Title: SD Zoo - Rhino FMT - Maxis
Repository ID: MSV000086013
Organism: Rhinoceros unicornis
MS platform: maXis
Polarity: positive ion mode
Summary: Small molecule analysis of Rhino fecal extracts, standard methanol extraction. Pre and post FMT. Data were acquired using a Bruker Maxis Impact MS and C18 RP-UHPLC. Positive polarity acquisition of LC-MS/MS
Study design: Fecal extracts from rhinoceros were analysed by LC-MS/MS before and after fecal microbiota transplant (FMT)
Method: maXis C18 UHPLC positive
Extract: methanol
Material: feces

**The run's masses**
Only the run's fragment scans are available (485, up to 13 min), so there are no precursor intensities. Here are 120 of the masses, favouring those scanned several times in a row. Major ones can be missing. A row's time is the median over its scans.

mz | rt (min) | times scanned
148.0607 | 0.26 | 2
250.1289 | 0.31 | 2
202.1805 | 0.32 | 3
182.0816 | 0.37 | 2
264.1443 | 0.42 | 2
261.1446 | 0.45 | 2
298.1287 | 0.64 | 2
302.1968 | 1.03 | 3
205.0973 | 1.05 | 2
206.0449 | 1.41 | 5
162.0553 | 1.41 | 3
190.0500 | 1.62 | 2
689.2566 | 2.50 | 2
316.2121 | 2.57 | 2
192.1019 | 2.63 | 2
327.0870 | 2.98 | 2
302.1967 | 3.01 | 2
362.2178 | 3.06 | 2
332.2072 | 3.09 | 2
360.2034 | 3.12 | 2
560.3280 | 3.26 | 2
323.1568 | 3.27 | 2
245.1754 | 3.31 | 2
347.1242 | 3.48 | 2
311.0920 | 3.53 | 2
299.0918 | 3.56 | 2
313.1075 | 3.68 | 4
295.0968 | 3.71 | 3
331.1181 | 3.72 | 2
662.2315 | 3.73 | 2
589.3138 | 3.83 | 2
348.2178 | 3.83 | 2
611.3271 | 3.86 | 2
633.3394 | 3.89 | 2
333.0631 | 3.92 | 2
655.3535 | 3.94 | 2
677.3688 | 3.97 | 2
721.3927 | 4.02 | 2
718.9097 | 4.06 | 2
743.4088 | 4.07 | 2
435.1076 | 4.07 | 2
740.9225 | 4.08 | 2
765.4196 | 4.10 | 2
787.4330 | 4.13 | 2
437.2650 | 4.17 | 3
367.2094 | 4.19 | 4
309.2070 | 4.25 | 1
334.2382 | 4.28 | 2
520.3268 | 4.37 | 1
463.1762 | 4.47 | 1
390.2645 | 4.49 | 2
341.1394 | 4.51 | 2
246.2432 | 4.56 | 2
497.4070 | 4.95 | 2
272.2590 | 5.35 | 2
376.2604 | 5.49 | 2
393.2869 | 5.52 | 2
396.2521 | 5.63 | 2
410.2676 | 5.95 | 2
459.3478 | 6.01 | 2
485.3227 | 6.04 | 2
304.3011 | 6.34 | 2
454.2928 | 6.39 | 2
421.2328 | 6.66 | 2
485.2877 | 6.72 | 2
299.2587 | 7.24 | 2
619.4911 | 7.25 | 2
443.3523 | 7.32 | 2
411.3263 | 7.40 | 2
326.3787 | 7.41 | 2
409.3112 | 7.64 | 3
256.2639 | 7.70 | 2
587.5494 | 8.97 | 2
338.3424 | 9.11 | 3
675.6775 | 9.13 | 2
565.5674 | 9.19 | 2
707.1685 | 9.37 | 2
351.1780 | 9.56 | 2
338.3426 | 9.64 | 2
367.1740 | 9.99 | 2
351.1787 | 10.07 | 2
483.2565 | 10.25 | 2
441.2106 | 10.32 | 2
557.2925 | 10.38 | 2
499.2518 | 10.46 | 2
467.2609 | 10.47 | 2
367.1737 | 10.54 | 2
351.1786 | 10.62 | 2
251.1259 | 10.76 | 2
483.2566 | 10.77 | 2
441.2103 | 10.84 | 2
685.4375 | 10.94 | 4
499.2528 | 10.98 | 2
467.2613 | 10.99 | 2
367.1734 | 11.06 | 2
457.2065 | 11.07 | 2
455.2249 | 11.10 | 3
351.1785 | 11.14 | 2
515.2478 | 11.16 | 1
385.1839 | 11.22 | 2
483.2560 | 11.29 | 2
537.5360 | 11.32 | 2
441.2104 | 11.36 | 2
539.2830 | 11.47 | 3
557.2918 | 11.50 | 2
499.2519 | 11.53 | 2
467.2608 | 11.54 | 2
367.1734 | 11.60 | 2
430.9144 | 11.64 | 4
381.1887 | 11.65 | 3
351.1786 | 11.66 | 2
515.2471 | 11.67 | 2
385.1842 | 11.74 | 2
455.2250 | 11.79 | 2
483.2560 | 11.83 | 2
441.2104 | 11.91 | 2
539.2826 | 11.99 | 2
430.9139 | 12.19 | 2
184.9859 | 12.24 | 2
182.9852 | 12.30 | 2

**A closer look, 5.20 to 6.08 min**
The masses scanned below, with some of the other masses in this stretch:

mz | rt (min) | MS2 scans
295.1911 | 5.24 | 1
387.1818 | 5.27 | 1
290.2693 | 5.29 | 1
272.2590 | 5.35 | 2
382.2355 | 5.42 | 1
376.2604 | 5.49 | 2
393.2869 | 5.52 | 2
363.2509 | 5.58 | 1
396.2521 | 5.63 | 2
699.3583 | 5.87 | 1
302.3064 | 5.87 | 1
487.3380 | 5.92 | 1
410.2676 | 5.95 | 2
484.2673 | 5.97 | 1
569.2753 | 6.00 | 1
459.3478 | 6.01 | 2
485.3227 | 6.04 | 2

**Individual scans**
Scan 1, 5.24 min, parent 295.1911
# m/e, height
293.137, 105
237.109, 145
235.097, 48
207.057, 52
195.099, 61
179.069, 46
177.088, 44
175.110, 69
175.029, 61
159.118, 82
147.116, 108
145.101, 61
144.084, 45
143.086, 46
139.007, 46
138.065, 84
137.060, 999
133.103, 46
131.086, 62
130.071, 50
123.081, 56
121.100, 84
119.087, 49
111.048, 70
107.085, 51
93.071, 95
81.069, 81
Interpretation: Ion C17H27O4+, likely [M+H]+ of C17H26O4; structure open.
Fragment ions: 81.069 = C6H9+ | 93.071 = C7H9+ | 107.085 = C8H11+ | 123.081 = C8H11O+ | 131.086 = C10H11+ | 133.103 = C10H13+ | 137.060 = C8H9O2+ | 143.086 = C11H11+ | 145.101 = C11H13+ | 147.116 = C11H15+ | 159.118 = C12H15+

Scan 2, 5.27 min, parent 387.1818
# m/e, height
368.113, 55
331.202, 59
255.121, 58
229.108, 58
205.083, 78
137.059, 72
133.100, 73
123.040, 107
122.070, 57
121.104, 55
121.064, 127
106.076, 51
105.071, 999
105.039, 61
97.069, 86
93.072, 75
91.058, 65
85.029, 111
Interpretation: Ion C22H27O6+, likely [M+H]+ of C22H26O6; structure open. This scan alone may not settle the call.
Possible structures for C22H26O6 [M+H]+ (probability): Cc1ccc(C2OC3COC(c4ccc(C)cc4)OC3C(C(O)CO)O2)cc1, p=46% | Cc1ccc(C2OCC(C3OC(c4ccc(C)cc4)OC3C(O)CO)O2)cc1, p=5% | Cc1ccc(C2OCC(C(O)C(O)C3COC(c4ccc(C)cc4)O3)O2)cc1, p=3% | none of these, p=46%
Fragment ions: 85.029 = C4H5O2+ | 105.071 = C8H9+ | 121.064 = C8H9O+ | 229.108 = C11H17O5+

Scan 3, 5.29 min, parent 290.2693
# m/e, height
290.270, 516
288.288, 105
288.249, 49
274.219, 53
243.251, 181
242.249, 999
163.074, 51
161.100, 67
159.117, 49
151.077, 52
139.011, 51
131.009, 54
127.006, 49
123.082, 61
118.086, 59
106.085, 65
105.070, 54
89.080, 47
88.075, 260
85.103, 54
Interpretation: Best ion formula, uncertain: C16H36NO3+. This scan alone may not settle the call.
Fragment ions: 88.075 = C4H10NO+ | 105.070 = C8H9+ | 118.086 = C5H12NO2+ | 242.249 = C15H32NO+ (CH4O2 lost) | 290.270 = precursor

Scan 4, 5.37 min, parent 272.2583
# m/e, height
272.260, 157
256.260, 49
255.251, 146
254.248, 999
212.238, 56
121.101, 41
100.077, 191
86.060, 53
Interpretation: Ion C16H34NO2+, likely [M+H]+ of C16H33NO2; structure open.
Possible structures for C16H33NO2 [M+H]+ (probability): CCCCCCCCCCCCN1CCOC(O)C1 (in silico), p=11% | none of these, p=89%
Fragment ions: 86.060 = C4H8NO+ | 121.101 = C9H13+ | 212.238 = C14H30N+ (C2H4O2 lost) | 254.248 = C16H32NO+ (H2O lost) | 272.260 = precursor

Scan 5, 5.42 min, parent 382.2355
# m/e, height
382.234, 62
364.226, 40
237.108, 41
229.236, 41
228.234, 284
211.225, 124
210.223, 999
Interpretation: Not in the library, but it fragments like LPE O-16:1 offset by -56.0626 = -C4H8. (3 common, 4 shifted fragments) That gives C17H36NO6P ([M+H]+). Reads as C4H8 fewer (shorter chain). The formula is firmer than the structure.
Fragment ions: 210.223 = C14H28N+ | 228.234 = C14H30NO+ | 364.226 = C17H35NO5P+ (H2O lost) | 382.234 = precursor

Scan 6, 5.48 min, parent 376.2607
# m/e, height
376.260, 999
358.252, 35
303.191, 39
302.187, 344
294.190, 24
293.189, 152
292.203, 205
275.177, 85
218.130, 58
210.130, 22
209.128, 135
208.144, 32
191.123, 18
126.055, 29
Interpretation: [M+H]+ of C21H33N3O3, probably CC(C)(C)C(=O)Nc1cc(NC(=O)C(C)(C)C)cc(NC(=O)C(C)(C)C)c1. Likely class: Benzene and substituted derivatives.
Possible structures for C21H33N3O3 [M+H]+ (probability): CC(C)(C)C(=O)Nc1cc(NC(=O)C(C)(C)C)cc(NC(=O)C(C)(C)C)c1, p=70% | none of these, p=30%
Fragment ions: 126.055 = C6H8NO2+ | 208.144 = C11H18N3O+ | 209.128 = C11H17N2O2+ | 218.130 = C12H16N3O+ | 275.177 = C16H23N2O2+ | 292.203 = C16H26N3O2+ (C5H8O lost) | 293.189 = C16H25N2O3+ (C5H9N lost) | 302.187 = C17H24N3O2+ (C4H10O lost) | 358.252 = C21H32N3O2+ (H2O lost) | 376.260 = precursor

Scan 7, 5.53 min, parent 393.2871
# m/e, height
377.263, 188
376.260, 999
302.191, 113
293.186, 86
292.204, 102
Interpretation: Appears at about the same time as scan 6, and together they fit one molecule, C21H33N3O3, as [M+H]+ there and [M+NH4]+ here. Tentatively CC(C)(C)C(=O)Nc1cc(NC(=O)C(C)(C)C)cc(NC(=O)C(C)(C)C)c1 (C21H33N3O3, [M+NH4]+). Likely class: Benzene and substituted derivatives.
Possible structures for C21H33N3O3 [M+NH4]+ (probability): CC(C)(C)C(=O)Nc1cc(NC(=O)C(C)(C)C)cc(NC(=O)C(C)(C)C)c1, p=67% | N-[3,5-bis(2-methylbutanoylamino)phenyl]-2-methylbutanamide, CCC(C)C(=O)Nc1cc(NC(=O)C(C)CC)cc(NC(=O)C(C)CC)c1, p=5% | none of these, p=28%
Fragment ions: 293.186 = C16H25N2O3+ | 376.260 = C21H34N3O3+ (NH3 lost)

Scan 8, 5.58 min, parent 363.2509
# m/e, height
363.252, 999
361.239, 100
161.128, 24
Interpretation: Best ion formula, uncertain: C20H36NaO4+. This scan alone may not settle the call.

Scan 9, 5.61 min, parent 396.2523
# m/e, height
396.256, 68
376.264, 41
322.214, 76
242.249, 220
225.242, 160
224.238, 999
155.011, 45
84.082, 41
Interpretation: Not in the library, but it fragments like LPE O-16:1 offset by -42.0470 = -C3H6. 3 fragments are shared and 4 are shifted. That gives C18H38NO6P ([M+H]+). Suggests C3H6 fewer (shorter chain). The link is tentative.
Fragment ions: 84.082 = C5H10N+ | 155.011 = C3H8O5P+ | 224.238 = C15H30N+ | 242.249 = C15H32NO+ | 322.214 = C15H33NO4P+ (C3H6O2 lost) | 396.256 = precursor

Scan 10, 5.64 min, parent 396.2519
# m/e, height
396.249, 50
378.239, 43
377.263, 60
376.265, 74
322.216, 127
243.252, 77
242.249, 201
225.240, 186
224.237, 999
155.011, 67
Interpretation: Best ion formula, uncertain: C18H39NO6P+. This scan alone may not settle the call.
Fragment ions: 155.011 = C3H8O5P+ | 224.237 = C15H30N+ | 242.249 = C15H32NO+ | 322.216 = C15H33NO4P+ (C3H6O2 lost) | 396.249 = precursor

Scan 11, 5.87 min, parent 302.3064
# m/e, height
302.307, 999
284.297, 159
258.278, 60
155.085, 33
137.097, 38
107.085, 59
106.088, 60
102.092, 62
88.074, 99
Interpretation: The ion is C18H40NO2+.

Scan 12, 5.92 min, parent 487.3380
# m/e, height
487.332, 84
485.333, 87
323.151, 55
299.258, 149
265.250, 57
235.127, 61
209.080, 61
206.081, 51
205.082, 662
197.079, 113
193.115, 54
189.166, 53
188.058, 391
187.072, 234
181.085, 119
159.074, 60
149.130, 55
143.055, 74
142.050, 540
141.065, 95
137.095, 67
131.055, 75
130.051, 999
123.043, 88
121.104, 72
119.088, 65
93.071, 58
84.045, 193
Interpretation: Ion C25H47N2O7+, likely [M+H]+ of C25H46N2O7; structure open.
Possible structures for C25H46N2O7 [M+H]+ (probability): CCCCCCC(O)CCCCCCCCCCC(=O)NC(CCC(=O)NCC(=O)O)C(=O)O (in silico), p=17% | none of these, p=83%
Fragment ions: 84.045 = C4H6NO+ | 130.051 = C5H8NO3+ | 141.065 = C6H9N2O2+ | 142.050 = C6H8NO3+ | 149.130 = C6H17N2O2+ | 187.072 = C7H11N2O4+ | 188.058 = C10H8N2O2+• | 189.166 = C14H21+ | 197.079 = C5H13N2O6+ | 205.082 = C7H13N2O5+ | 206.081 = C11H12NO3+ | 299.258 = C18H35O3+

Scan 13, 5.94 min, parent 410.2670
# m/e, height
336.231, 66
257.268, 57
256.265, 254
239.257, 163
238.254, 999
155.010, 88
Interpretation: Lipid LPE O-14:1 (C19H40NO6P, [M+H]+); chains and positions are not fixed.
Fragment ions: 155.010 = C3H8O5P+ | 238.254 = C16H32N+ | 256.265 = C16H34NO+ | 336.231 = C16H35NO4P+ (C3H6O2 lost)

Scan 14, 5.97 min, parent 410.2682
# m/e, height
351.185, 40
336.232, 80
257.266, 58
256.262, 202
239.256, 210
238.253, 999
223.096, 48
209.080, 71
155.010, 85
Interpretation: Tentatively the lipid LPE O-14:1 (C19H40NO6P, [M+H]+). This scan alone may not settle the call.
Fragment ions: 155.010 = C3H8O5P+ | 238.253 = C16H32N+ | 336.232 = C16H35NO4P+ (C3H6O2 lost)

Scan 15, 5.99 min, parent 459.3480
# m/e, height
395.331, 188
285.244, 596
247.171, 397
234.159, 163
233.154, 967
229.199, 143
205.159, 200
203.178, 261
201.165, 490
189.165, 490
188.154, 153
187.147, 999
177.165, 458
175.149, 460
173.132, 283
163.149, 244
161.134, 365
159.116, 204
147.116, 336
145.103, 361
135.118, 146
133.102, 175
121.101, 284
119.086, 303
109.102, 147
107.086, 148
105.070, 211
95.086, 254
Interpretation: Ion C29H47O4+, likely [M+H]+ of C29H46O4; structure open. Likely class: Prenol lipids.
Fragment ions: 95.086 = C7H11+ | 105.070 = C8H9+ | 107.086 = C8H11+ | 109.102 = C8H13+ | 119.086 = C9H11+ | 121.101 = C9H13+ | 133.102 = C10H13+ | 135.118 = C10H15+ | 145.103 = C11H13+ | 161.134 = C12H17+ | 163.149 = C12H19+ | 173.132 = C13H17+ | 175.149 = C13H19+ | 177.165 = C13H21+ | 189.165 = C14H21+ | 201.165 = C15H21+ | 205.159 = C14H21O+ | 233.154 = C15H21O2+ | 247.171 = C16H23O2+ | 285.244 = C17H33O3+ | 395.331 = C28H43O+ (CH2O2 + H2O lost)

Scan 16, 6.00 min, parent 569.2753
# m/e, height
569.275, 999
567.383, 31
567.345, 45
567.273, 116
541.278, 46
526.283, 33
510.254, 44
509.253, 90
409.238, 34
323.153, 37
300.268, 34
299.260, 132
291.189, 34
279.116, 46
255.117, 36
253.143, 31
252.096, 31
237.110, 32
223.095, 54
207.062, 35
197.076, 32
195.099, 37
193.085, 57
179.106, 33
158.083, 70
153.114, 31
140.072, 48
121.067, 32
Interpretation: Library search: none. No formula scored well. Mass differences fit C2H4O2 to 509.253. Low-mass fragments fit 140.072 C7H10NO2+.

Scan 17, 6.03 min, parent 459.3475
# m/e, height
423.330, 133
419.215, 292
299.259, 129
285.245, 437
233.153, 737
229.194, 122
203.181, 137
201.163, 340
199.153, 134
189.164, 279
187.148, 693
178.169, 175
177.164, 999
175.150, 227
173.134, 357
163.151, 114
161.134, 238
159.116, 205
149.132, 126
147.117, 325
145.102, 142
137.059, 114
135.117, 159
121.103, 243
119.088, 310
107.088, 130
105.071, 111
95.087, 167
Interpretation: Ion C29H47O4+, likely [M+H]+ of C29H46O4; structure open. Likely class: Prenol lipids.
Fragment ions: 95.087 = C7H11+ | 105.071 = C8H9+ | 121.103 = C9H13+ | 135.117 = C10H15+ | 145.102 = C11H13+ | 147.117 = C11H15+ | 161.134 = C12H17+ | 175.150 = C13H19+ | 177.164 = C13H21+ | 187.148 = C14H19+ | 189.164 = C14H21+ | 201.163 = C15H21+ | 203.181 = C15H23+ | 233.153 = C15H21O2+ | 285.245 = C17H33O3+ | 299.259 = C18H35O3+ | 423.330 = C29H43O2+ (2 H2O lost)

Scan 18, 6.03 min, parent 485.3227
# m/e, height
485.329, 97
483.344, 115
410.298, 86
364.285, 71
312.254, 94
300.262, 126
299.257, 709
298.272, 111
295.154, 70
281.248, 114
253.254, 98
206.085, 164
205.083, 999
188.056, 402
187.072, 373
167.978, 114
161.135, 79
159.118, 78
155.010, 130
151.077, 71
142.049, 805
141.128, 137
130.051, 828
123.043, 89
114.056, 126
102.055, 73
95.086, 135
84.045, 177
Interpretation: Ion C25H45N2O7+, likely [M+H]+ of C25H44N2O7; structure open.
Fragment ions: 84.045 = C4H6NO+ | 95.086 = C7H11+ | 102.055 = C4H8NO2+ | 114.056 = C5H8NO2+ | 130.051 = C5H8NO3+ | 141.128 = C9H17O+ | 142.049 = C6H8NO3+ | 151.077 = C9H11O2+ | 155.010 = C5H3N2O4+ | 159.118 = C12H15+ | 187.072 = C7H11N2O4+ | 188.056 = C7H10NO5+ | 205.083 = C7H13N2O5+ | 253.254 = C17H33O+ | 281.248 = C18H33O2+ | 295.154 = C16H23O5+ | 299.257 = C18H35O3+ | 312.254 = C18H34NO3+ | 364.285 = C22H38NO3+ | 485.329 = precursor

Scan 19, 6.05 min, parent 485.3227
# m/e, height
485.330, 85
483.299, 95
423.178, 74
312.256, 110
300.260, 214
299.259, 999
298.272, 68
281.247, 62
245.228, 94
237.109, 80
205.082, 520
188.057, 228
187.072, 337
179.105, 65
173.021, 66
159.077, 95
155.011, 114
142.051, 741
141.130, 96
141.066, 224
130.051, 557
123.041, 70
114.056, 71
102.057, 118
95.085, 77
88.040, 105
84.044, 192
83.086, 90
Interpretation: Ion C25H45N2O7+, likely [M+H]+ of C25H44N2O7; structure open. Likely class: Carboxylic acids and derivatives.
Fragment ions: 83.086 = C6H11+ | 84.044 = C4H6NO+ | 88.040 = C3H6NO2+ | 95.085 = C7H11+ | 114.056 = C5H8NO2+ | 130.051 = C5H8NO3+ | 141.066 = C6H9N2O2+ | 142.051 = C6H8NO3+ | 159.077 = C6H11N2O3+ | 173.021 = C5H5N2O5+ | 187.072 = C7H11N2O4+ | 188.057 = C7H10NO5+ | 205.082 = C7H13N2O5+ | 237.109 = C8H17N2O6+ | 245.228 = C18H29+ | 281.247 = C18H33O2+ | 299.259 = C18H35O3+ | 312.256 = C18H34NO3+

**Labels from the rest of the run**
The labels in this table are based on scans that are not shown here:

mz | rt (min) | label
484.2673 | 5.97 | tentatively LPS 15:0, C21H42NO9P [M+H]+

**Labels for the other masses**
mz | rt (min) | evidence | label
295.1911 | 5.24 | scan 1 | probably C17H26O4 [M+H]+
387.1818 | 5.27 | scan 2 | probably C22H26O6 [M+H]+
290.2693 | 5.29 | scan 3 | tentatively C16H36NO3+
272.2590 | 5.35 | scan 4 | probably C16H33NO2 [M+H]+
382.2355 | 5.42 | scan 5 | probably C17H36NO6P [M+H]+
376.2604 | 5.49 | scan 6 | likely CC(C)(C)C(=O)Nc1cc(NC(=O)C(C)(C)C)cc(NC(=O)C(C)(C)C)c1, C21H33N3O3 [M+H]+, usually a lab contaminant
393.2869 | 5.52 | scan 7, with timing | probably [M+NH4]+ of the molecule that gives 376.2604 (C21H33N3O3), usually a lab contaminant
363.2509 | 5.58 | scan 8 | tentatively C20H36NaO4+
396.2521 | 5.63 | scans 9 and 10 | probably C18H38NO6P [M+H]+
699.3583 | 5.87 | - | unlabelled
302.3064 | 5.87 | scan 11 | probably C18H40NO2+
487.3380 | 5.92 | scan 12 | probably C25H46N2O7 [M+H]+
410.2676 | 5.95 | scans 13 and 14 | LPE O-14:1, C19H40NO6P [M+H]+
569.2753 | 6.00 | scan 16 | unlabelled
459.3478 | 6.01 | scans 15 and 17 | probably C29H46O4 [M+H]+
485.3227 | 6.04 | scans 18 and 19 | probably C25H44N2O7 [M+H]+

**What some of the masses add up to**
- At 5.49 min, 2 masses probably come from one molecule, likely CC(C)(C)C(=O)Nc1cc(NC(=O)C(C)(C)C)cc(NC(=O)C(C)(C)C)c1 (C21H33N3O3), usually a lab contaminant: 376.2604 [M+H]+ and 393.2869 [M+NH4]+.